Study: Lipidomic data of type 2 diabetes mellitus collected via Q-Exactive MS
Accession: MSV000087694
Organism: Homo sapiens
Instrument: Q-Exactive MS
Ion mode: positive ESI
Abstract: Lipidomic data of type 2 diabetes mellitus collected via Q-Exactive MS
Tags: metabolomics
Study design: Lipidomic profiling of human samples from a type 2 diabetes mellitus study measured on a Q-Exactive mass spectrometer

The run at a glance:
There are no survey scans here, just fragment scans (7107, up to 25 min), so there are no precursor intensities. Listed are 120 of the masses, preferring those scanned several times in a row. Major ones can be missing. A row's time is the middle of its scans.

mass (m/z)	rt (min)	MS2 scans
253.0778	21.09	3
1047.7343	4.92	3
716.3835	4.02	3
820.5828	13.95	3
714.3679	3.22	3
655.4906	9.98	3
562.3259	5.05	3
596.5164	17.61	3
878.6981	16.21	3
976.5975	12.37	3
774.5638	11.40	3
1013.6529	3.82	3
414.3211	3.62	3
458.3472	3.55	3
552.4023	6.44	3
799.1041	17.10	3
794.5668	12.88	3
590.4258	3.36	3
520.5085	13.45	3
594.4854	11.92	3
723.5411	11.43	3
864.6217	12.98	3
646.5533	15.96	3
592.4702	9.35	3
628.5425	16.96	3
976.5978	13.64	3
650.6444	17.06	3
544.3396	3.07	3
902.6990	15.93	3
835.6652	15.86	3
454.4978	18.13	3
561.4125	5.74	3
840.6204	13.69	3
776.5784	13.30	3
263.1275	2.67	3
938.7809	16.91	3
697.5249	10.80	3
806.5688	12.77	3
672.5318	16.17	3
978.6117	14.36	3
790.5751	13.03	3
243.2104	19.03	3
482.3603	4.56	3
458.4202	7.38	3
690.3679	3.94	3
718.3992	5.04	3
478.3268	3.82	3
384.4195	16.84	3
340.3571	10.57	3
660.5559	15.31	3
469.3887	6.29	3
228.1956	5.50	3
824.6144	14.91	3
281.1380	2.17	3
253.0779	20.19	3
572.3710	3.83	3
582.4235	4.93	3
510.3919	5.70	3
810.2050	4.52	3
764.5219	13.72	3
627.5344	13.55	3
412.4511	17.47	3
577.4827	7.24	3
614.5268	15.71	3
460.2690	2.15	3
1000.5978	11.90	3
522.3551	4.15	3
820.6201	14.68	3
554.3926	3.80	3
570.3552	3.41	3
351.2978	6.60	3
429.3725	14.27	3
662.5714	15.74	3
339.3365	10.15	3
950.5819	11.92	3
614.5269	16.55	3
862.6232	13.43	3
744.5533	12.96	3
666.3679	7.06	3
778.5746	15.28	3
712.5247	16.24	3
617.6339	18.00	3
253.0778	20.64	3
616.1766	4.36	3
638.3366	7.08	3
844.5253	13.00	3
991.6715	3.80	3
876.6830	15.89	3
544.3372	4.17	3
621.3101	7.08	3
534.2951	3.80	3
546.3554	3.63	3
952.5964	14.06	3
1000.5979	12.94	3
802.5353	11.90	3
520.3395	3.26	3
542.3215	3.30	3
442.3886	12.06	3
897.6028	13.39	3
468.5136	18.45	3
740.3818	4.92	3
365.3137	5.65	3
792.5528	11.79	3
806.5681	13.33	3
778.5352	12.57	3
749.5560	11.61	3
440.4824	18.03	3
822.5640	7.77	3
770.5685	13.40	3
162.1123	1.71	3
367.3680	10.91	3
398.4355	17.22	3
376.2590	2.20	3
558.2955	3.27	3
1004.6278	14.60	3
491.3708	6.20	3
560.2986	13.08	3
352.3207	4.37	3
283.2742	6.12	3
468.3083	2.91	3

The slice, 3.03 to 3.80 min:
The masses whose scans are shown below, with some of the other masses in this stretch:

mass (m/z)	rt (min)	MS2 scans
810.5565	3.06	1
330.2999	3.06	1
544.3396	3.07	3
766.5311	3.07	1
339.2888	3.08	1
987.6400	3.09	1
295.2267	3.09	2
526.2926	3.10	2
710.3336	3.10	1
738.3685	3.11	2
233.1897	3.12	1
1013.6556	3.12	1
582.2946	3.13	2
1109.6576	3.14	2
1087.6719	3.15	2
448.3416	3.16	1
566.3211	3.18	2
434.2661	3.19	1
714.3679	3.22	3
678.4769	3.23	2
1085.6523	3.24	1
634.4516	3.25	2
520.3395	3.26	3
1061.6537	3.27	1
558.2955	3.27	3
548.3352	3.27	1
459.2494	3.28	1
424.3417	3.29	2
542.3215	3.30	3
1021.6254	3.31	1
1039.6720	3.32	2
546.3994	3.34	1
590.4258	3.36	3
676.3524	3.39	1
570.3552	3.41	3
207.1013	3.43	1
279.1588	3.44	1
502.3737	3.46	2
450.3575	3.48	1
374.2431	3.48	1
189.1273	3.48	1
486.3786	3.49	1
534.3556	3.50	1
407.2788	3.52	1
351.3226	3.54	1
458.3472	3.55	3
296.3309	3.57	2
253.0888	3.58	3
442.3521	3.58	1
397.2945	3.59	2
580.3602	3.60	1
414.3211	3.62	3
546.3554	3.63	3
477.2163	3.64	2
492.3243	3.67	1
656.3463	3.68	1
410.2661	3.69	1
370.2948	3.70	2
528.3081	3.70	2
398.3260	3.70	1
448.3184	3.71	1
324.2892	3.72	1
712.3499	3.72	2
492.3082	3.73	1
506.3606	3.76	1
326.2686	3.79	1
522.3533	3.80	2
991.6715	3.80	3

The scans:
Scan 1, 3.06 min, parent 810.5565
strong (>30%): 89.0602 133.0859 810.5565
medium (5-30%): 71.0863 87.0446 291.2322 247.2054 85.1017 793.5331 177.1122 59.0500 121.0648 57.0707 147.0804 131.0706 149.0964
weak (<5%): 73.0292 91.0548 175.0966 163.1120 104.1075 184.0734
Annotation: Likely formula C41H76O14 ([M+NH4]+, ion C41H80NO14+). Estimated probability 0.93.
Peak assignments:
  57.0707 C4H9+
  59.0500 C3H7O+
  71.0863 C5H11+
  73.0292 C3H5O2+
  85.1017 C6H13+
  87.0446 C4H7O2+
  89.0602 C4H9O2+
  91.0548 C7H7+
  121.0648 C8H9O+
  131.0706 C6H11O3+
  133.0859 C6H13O3+
  147.0804 C10H11O+
  149.0964 C10H13O+
  163.1120 C11H15O+
  175.0966 C8H15O4+
  177.1122 C8H17O4+
  247.2054 C17H27O+
  291.2322 C19H31O2+
  793.5331 C41H77O14+
  810.5565 precursor
Ranked candidates for C41H76O14 [M+NH4]+:
  0.46 CCCCCCCCCc1ccc(OCCOCCOCCOCCOCCOCCOCCOCCOCCOCCOCCOCCOCCO)cc1
  0.07 CCCCCCC(C)(C)c1ccc(OCCOCCOCCOCCOCCOCCOCCOCCOCCOCCOCCOCCOCCO)cc1
  0.05 CCC(C)CCC(CC)c1ccc(OCCOCCOCCOCCOCCOCCOCCOCCOCCOCCOCCOCCOCCO)cc1
  0.04 CCCCCC(C)(CC)c1ccc(OCCOCCOCCOCCOCCOCCOCCOCCOCCOCCOCCOCCOCCO)cc1
  0.38 none of these

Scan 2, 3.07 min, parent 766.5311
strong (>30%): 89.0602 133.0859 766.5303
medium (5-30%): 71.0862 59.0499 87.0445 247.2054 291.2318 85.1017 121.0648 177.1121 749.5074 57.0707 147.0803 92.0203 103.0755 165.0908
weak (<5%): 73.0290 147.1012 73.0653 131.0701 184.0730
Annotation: Likely formula C39H72O13 ([M+NH4]+, ion C39H76NO13+). Estimated probability 0.98.
Peak assignments:
  57.0707 C4H9+
  59.0499 C3H7O+
  71.0862 C5H11+
  73.0290 C3H5O2+
  73.0653 C4H9O+
  85.1017 C6H13+
  87.0445 C4H7O2+
  89.0602 C4H9O2+
  103.0755 C5H11O2+
  121.0648 C8H9O+
  131.0701 C6H11O3+
  133.0859 C6H13O3+
  147.0803 C10H11O+
  147.1012 C7H15O3+
  165.0908 C10H13O2+
  177.1121 C8H17O4+
  247.2054 C17H27O+
  291.2318 C19H31O2+
  749.5074 C39H73O13+
  766.5303 precursor
Ranked candidates for C39H72O13 [M+NH4]+:
  0.50 CCCCCCCCCc1ccc(OCCOCCOCCOCCOCCOCCOCCOCCOCCOCCOCCOCCO)cc1
  0.04 CCCCCCCCc1ccc(OCCOCCOCCOCCOCCOCCOCCOCCOCCOCCOCCOCCOC)cc1
  0.03 CCCCCCCCCc1ccccc1OCCOCCOCCOCCOCCOCCOCCOCCOCCOCCOCCOCCO (in silico)
  0.43 none of these

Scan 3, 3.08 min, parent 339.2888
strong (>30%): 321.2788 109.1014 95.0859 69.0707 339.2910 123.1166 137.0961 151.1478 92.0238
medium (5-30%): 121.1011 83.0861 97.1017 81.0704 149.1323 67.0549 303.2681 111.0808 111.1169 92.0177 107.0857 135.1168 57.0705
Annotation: Likely formula C21H38O3 ([M+H]+, ion C21H39O3+). Estimated probability 0.75.
Peak assignments:
  57.0705 C4H9+
  67.0549 C5H7+
  69.0707 C5H9+
  81.0704 C6H9+
  83.0861 C6H11+
  95.0859 C7H11+
  97.1017 C7H13+
  107.0857 C8H11+
  109.1014 C8H13+
  111.0808 C7H11O+
  111.1169 C8H15+
  121.1011 C9H13+
  123.1166 C9H15+
  135.1168 C10H15+
  137.0961 C9H13O+
  149.1323 C11H17+
  151.1478 C11H19+
  303.2681 C21H35O+
  321.2788 C21H37O2+
  339.2910 precursor

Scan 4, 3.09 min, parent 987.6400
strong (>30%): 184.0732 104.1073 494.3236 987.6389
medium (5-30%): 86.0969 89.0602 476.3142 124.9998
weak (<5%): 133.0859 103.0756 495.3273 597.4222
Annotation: Best ion formula, uncertain: C48H97N2O14P2+. Estimated probability 0.88.
Peak assignments:
  86.0969 C5H12N+
  104.1073 C5H14NO+
  124.9998 C2H6O4P+
  184.0732 C5H15NO4P+
  476.3142 C24H47NO6P+
  987.6389 precursor

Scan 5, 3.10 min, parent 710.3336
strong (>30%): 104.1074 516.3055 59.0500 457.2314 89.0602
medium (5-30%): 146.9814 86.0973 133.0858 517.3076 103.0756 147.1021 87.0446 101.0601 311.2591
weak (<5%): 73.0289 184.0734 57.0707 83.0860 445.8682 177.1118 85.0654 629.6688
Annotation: Low-mass fragments fit 147.1021 C7H15O3+, 133.0858 C6H13O3+, 104.1074 C5H14NO+, 103.0756 C5H11O2+, 101.0601 C5H9O2+, 89.0602 C4H9O2+, 87.0446 C4H7O2+. Often a marker: 133.0858 (polyethylene glycol unit), 104.1074 (choline), 89.0602 (polyethylene glycol unit); isomers are possible. No formula scored well. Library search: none.

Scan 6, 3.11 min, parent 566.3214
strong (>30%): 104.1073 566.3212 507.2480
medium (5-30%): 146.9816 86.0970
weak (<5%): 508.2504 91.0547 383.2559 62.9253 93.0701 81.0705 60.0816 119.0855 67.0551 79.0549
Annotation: Ion formula C28H50NNaO7P+; adduct and structure open. Estimated probability 0.99.
Peak assignments:
  86.0970 C5H12N+
  104.1073 C5H14NO+
  146.9816 C2H5NaO4P+
  507.2480 C25H41NaO7P+
  566.3212 precursor

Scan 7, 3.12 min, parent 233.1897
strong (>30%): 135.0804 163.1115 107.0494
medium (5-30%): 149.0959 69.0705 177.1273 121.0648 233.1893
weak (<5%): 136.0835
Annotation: Ion formula C16H25O+; adduct and structure open. Estimated probability 1.00.
Peak assignments:
  69.0705 C5H9+
  107.0494 C7H7O+
  121.0648 C8H9O+
  135.0804 C9H11O+
  149.0959 C10H13O+
  163.1115 C11H15O+
  177.1273 C12H17O+
  233.1893 precursor
Ranked candidates for C16H24O [M+H]+:
  0.06 6-ethoxy-1,1,4,4-tetramethyl-2,3-dihydronaphthalene, CCOc1ccc2c(c1)C(C)(C)CCC2(C)C
  0.05 3-ethyl-5,5,8,8-tetramethyl-6,7-dihydronaphthalen-2-ol, CCc1cc2c(cc1O)C(C)(C)CCC2(C)C
  0.89 none of these

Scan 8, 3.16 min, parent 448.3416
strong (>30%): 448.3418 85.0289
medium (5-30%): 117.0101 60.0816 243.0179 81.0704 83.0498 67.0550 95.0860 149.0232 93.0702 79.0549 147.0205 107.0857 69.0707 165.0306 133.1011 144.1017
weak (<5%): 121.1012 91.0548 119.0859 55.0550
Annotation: Ion formula C27H46NO4+; adduct and structure open. Estimated probability 0.92.
Peak assignments:
  55.0550 C4H7+
  60.0816 C3H10N+
  67.0550 C5H7+
  69.0707 C5H9+
  79.0549 C6H7+
  81.0704 C6H9+
  83.0498 C5H7O+
  85.0289 C4H5O2+
  91.0548 C7H7+
  93.0702 C7H9+
  95.0860 C7H11+
  107.0857 C8H11+
  119.0859 C9H11+
  121.1012 C9H13+
  133.1011 C10H13+
  144.1017 C7H14NO2+
  149.0232 C8H5O3+
  448.3418 precursor

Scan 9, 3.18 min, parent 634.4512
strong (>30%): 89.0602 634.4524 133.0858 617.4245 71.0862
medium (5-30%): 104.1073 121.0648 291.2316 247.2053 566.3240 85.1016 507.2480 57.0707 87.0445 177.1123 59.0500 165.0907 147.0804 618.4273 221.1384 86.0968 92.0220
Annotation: Ion formula C33H64NO10+; adduct and structure open. Estimated probability 1.00.
Peak assignments:
  57.0707 C4H9+
  59.0500 C3H7O+
  71.0862 C5H11+
  85.1016 C6H13+
  87.0445 C4H7O2+
  89.0602 C4H9O2+
  121.0648 C8H9O+
  133.0858 C6H13O3+
  147.0804 C10H11O+
  165.0907 C10H13O2+
  177.1123 C8H17O4+
  221.1384 C10H21O5+
  247.2053 C17H27O+
  634.4524 precursor

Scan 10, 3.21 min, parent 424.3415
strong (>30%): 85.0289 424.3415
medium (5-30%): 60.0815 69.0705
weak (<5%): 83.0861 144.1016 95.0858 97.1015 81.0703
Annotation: Ion formula C25H46NO4+; adduct and structure open. Estimated probability 1.00. Class: Fatty Acyls.
Peak assignments:
  60.0815 C3H10N+
  69.0705 C5H9+
  83.0861 C6H11+
  85.0289 C4H5O2+
  424.3415 precursor

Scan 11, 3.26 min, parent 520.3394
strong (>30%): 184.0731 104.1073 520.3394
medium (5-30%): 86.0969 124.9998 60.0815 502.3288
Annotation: Lipid: LPC 18:2 (C26H50NO7P, [M+H]+).
Peak assignments:
  60.0815 C3H10N+
  86.0969 C5H12N+
  104.1073 C5H14NO+
  124.9998 C2H6O4P+
  184.0731 C5H15NO4P+
  520.3394 precursor

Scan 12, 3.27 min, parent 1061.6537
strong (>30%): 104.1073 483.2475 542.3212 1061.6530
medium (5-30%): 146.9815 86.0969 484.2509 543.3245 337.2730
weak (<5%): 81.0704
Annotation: Comes out with scan 11, and together they fit one molecule, C26H50NO7P, as [M+H]+ there and [2M+Na]+ here. So this ion is probably C52H100N2NaO14P2+.
Peak assignments:
  86.0969 C5H12N+
  104.1073 C5H14NO+
  337.2730 C19H38NaO3+
  1061.6530 precursor

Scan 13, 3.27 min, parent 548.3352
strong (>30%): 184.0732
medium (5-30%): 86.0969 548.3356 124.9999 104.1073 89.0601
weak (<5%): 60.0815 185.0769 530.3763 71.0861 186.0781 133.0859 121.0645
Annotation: Ion formula C27H51NO8P+; adduct and structure open. Estimated probability 0.94.
Peak assignments:
  60.0815 C3H10N+
  86.0969 C5H12N+
  104.1073 C5H14NO+
  124.9999 C2H6O4P+
  184.0732 C5H15NO4P+
  548.3356 precursor

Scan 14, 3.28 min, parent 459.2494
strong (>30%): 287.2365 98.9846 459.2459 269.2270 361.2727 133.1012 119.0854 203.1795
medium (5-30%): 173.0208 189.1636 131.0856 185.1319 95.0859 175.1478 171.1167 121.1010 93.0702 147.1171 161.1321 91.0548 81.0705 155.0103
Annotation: Ion formula C23H40O7P+; adduct and structure open. Estimated probability 0.93.
Peak assignments:
  81.0705 C6H9+
  91.0548 C7H7+
  93.0702 C7H9+
  95.0859 C7H11+
  98.9846 H4O4P+
  119.0854 C9H11+
  121.1010 C9H13+
  131.0856 C10H11+
  133.1012 C10H13+
  147.1171 C11H15+
  155.0103 C3H8O5P+
  161.1321 C12H17+
  171.1167 C13H15+
  173.0208 C3H10O6P+
  175.1478 C13H19+
  189.1636 C14H21+
  203.1795 C15H23+
  269.2270 C20H29+

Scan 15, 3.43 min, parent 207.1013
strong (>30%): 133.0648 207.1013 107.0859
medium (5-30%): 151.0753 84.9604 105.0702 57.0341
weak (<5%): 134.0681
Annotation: Ion formula C12H15O3+; adduct and structure open. Estimated probability 1.00.
Peak assignments:
  57.0341 C3H5O+
  105.0702 C8H9+
  107.0859 C8H11+
  133.0648 C9H9O+
  151.0753 C9H11O2+
  207.1013 precursor

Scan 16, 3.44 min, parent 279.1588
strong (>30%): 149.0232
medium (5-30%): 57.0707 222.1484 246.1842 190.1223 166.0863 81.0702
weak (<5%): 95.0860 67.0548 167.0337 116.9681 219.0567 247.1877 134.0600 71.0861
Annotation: Likely formula C16H22O4 ([M+H]+, ion C16H23O4+). Estimated probability 1.00.
Peak assignments:
  57.0707 C4H9+
  81.0702 C6H9+
  95.0860 C7H11+
  149.0232 C8H5O3+
Ranked candidates for C16H22O4 [M+H]+:
  0.21 Dibutyl phthalate, CCCCOC(=O)c1ccccc1C(=O)OCCCC
  0.12 MEHP, CCCCC(CC)COC(=O)c1ccccc1C(=O)O
  0.07 Diisobutyl phthalate, CC(C)COC(=O)c1ccccc1C(=O)OCC(C)C
  0.06 Octyl hydrogen phthalate, CCCCCCCCOC(=O)c1ccccc1C(=O)O
  0.03 2-octan-2-yloxycarbonylbenzoic acid, CCCCCCC(C)OC(=O)c1ccccc1C(=O)O
  0.51 none of these

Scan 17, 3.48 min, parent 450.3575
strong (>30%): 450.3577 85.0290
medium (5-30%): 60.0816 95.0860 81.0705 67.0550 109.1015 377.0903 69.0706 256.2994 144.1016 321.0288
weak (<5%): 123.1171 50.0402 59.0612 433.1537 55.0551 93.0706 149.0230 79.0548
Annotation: Ion formula C27H48NO4+; adduct and structure open. Estimated probability 1.00.
Peak assignments:
  60.0816 C3H10N+
  67.0550 C5H7+
  69.0706 C5H9+
  81.0705 C6H9+
  85.0290 C4H5O2+
  95.0860 C7H11+
  109.1015 C8H13+
  123.1171 C9H15+
  144.1016 C7H14NO2+
  450.3577 precursor

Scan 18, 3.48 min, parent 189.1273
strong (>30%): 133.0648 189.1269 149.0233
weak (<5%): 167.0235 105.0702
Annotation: Ion formula C13H17O+; adduct and structure open. Estimated probability 0.98.
Peak assignments:
  133.0648 C9H9O+
  189.1269 precursor

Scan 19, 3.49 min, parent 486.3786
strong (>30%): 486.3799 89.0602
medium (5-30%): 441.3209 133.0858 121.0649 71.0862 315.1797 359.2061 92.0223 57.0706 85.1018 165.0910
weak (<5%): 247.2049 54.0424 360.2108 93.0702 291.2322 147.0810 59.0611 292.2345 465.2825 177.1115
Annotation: Likely formula C27H48O6 ([M+NH4]+, ion C27H52NO6+). Estimated probability 0.93.
Peak assignments:
  57.0706 C4H9+
  71.0862 C5H11+
  85.1018 C6H13+
  93.0702 C7H9+
  121.0649 C8H9O+
  147.0810 C10H11O+
  165.0910 C10H13O2+
  441.3209 C25H45O6+
  486.3799 precursor

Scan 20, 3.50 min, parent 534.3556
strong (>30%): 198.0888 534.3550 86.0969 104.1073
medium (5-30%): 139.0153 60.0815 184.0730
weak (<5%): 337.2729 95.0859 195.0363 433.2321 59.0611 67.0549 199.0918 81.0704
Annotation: Likely formula C27H53NO7P ([M]+, ion C27H53NO7P+). Estimated probability 0.95.
Peak assignments:
  60.0815 C3H10N+
  86.0969 C5H12N+
  104.1073 C5H14NO+
  139.0153 C3H8O4P+
  184.0730 C5H15NO4P+
  198.0888 C6H17NO4P+
  534.3550 precursor
Ranked candidates for C27H53NO7P [M]+:
  0.16 CCCCCC=CCC=CCCCCCCCC(=O)OCC(O)COP(=O)(OC)OCC[N+](C)(C)C (in silico)
  0.04 CCCCCC=CCC=CCCCCCCCC(=O)OC(CO)COP(=O)(OC)OCC[N+](C)(C)C (in silico)
  0.80 none of these

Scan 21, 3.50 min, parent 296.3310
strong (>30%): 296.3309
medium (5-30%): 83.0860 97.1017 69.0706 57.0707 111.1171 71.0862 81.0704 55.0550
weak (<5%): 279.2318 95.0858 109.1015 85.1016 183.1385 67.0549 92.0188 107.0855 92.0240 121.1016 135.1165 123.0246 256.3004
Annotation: Ion formula C20H42N+; adduct and structure open. Estimated probability 1.00.
Peak assignments:
  55.0550 C4H7+
  57.0707 C4H9+
  67.0549 C5H7+
  69.0706 C5H9+
  71.0862 C5H11+
  81.0704 C6H9+
  83.0860 C6H11+
  85.1016 C6H13+
  95.0858 C7H11+
  97.1017 C7H13+
  109.1015 C8H13+
  111.1171 C8H15+
  256.3004 C17H38N+
  296.3309 precursor

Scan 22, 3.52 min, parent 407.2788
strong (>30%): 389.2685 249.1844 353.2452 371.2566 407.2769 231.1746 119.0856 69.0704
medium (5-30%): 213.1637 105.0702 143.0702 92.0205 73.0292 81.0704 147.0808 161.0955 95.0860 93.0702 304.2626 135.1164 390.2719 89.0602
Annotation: Likely formula C24H38O5 ([M+H]+, ion C24H39O5+). Estimated probability 0.72.
Peak assignments:
  69.0704 C5H9+
  73.0292 C3H5O2+
  81.0704 C6H9+
  93.0702 C7H9+
  95.0860 C7H11+
  105.0702 C8H9+
  119.0856 C9H11+
  135.1164 C10H15+
  143.0702 C7H11O3+
  147.0808 C10H11O+
  161.0955 C11H13O+
  213.1637 C16H21+
  231.1746 C16H23O+
  389.2685 C24H37O4+
  407.2769 precursor

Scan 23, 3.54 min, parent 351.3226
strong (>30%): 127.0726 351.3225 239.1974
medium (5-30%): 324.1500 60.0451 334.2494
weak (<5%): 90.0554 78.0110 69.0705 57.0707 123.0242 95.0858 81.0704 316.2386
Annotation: Likely formula C19H38N6 ([M+H]+, ion C19H39N6+). Estimated probability 0.91.
Ranked candidates for C19H38N6 [M+H]+:
  0.18 CC(C)(C)CC(C)(C)Nc1nc(N)nc(NC(C)(C)CC(C)(C)C)n1 (in silico)
  0.03 CCC(C)(C)C(C)(C)N(c1nc(N)nc(N)n1)C(C)(C)C(C)(C)CC
  0.79 none of these

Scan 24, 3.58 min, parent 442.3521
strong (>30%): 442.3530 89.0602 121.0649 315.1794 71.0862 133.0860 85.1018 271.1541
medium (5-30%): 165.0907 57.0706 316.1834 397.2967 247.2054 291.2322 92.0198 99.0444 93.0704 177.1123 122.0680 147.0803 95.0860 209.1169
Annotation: Likely formula C25H44O5 ([M+NH4]+, ion C25H48NO5+). Estimated probability 0.90.
Peak assignments:
  57.0706 C4H9+
  71.0862 C5H11+
  85.1018 C6H13+
  93.0704 C7H9+
  95.0860 C7H11+
  99.0444 C5H7O2+
  121.0649 C8H9O+
  147.0803 C10H11O+
  165.0907 C10H13O2+
  209.1169 C12H17O3+
  271.1541 C14H23O5+
  397.2967 C23H41O5+
  442.3530 precursor

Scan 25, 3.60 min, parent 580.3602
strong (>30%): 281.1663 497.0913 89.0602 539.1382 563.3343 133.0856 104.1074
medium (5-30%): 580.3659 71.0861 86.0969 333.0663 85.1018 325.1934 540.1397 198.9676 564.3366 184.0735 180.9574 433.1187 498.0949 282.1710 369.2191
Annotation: Best ion formula, uncertain: C28H55NO9P+. The call may need more than this one scan.

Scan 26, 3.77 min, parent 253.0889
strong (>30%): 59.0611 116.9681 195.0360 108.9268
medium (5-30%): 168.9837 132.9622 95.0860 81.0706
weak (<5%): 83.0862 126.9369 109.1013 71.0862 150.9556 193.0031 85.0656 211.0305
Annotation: Low-mass fragments fit 95.0860 C7H11+, 81.0706 C6H9+. No formula scored well. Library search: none.

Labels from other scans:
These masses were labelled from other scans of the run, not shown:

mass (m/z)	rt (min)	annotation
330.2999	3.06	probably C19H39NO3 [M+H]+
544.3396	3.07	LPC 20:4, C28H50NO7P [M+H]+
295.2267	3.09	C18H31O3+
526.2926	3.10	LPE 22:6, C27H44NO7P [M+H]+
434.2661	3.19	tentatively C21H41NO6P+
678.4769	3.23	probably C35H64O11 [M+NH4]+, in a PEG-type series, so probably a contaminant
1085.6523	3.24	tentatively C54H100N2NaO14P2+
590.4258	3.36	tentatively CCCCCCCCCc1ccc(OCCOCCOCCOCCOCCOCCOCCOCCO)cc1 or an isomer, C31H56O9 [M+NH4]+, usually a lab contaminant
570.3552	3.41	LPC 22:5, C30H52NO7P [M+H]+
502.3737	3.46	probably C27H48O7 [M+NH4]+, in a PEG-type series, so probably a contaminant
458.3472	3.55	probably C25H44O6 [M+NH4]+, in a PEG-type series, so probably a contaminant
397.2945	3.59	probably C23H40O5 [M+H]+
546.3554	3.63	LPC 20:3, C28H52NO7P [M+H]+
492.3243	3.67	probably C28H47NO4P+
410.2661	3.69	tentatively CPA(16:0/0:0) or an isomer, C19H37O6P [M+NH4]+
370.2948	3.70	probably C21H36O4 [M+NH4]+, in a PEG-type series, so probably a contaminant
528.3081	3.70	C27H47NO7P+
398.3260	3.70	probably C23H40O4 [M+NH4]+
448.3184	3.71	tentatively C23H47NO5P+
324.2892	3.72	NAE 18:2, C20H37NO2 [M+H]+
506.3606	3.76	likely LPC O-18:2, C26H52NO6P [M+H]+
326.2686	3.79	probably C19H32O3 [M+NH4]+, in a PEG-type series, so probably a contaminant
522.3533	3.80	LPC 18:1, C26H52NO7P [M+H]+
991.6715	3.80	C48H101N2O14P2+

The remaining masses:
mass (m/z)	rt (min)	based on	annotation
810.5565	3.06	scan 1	probably C41H76O14 [M+NH4]+
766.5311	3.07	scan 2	probably C39H72O13 [M+NH4]+
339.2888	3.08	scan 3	probably C21H38O3 [M+H]+
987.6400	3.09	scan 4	tentatively C48H97N2O14P2+
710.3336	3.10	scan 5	unlabelled
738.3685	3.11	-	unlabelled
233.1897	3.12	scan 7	C16H25O+
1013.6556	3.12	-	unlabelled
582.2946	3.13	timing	probably [M+K]+ of the molecule that gives 544.3396 (LPC 20:4)
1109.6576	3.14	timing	probably [2M+Na]+ of the molecule that gives 544.3396 (LPC 20:4)
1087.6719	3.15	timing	probably [2M+H]+ of the molecule that gives 544.3396 (LPC 20:4)
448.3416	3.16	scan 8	C27H46NO4+
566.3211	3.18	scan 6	C28H50NNaO7P+
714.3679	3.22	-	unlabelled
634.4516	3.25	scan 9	C33H64NO10+, in a PEG-type series, so probably a contaminant
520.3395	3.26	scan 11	LPC 18:2, C26H50NO7P [M+H]+
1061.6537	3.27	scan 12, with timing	probably [2M+Na]+ of the molecule that gives 520.3395 (LPC 18:2)
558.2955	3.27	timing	probably [M+K]+ of the molecule that gives 520.3395 (LPC 18:2)
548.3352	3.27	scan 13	C27H51NO8P+
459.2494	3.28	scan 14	C23H40O7P+
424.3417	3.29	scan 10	C25H46NO4+
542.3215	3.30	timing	probably [M+Na]+ of the molecule that gives 520.3395 (LPC 18:2)
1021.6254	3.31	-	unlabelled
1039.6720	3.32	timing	probably [2M+H]+ of the molecule that gives 520.3395 (LPC 18:2)
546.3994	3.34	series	likely an ethoxylated polymer, one of a series with steps of C2H4O
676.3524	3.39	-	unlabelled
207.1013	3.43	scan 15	C12H15O3+
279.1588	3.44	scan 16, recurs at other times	probably C16H22O4 [M+H]+ (perhaps background, or a peak's tail)
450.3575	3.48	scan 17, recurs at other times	C27H48NO4+ (perhaps background, or a peak's tail)
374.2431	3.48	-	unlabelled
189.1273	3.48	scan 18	C13H17O+
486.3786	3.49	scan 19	probably C27H48O6 [M+NH4]+
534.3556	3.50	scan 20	probably C27H53NO7P [M]+
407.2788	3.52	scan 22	probably C24H38O5 [M+H]+
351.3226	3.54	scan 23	probably C19H38N6 [M+H]+
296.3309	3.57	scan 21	C20H42N+
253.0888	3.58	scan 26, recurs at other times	unlabelled (perhaps background, or a peak's tail)
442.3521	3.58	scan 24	probably C25H44O5 [M+NH4]+
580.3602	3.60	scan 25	tentatively C28H55NO9P+
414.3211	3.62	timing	probably [M+NH4]+ of the molecule that gives 397.2945 (C23H40O5)
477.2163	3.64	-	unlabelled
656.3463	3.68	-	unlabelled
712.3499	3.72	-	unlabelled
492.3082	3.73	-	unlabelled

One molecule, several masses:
- At 3.07 min, 4 masses probably come from one molecule, LPC 20:4 (C28H50NO7P): 544.3396 [M+H]+, 582.2946 [M+K]+, 1087.6719 [2M+H]+ and 1109.6576 [2M+Na]+.
- At 3.26 min, 5 masses probably come from one molecule, LPC 18:2 (C26H50NO7P): 520.3395 [M+H]+, 542.3215 [M+Na]+, 558.2955 [M+K]+, 1039.6720 [2M+H]+ and 1061.6537 [2M+Na]+.
- At 3.59 min, 2 masses probably come from one molecule, C23H40O5: 397.2945 [M+H]+ and 414.3211 [M+NH4]+.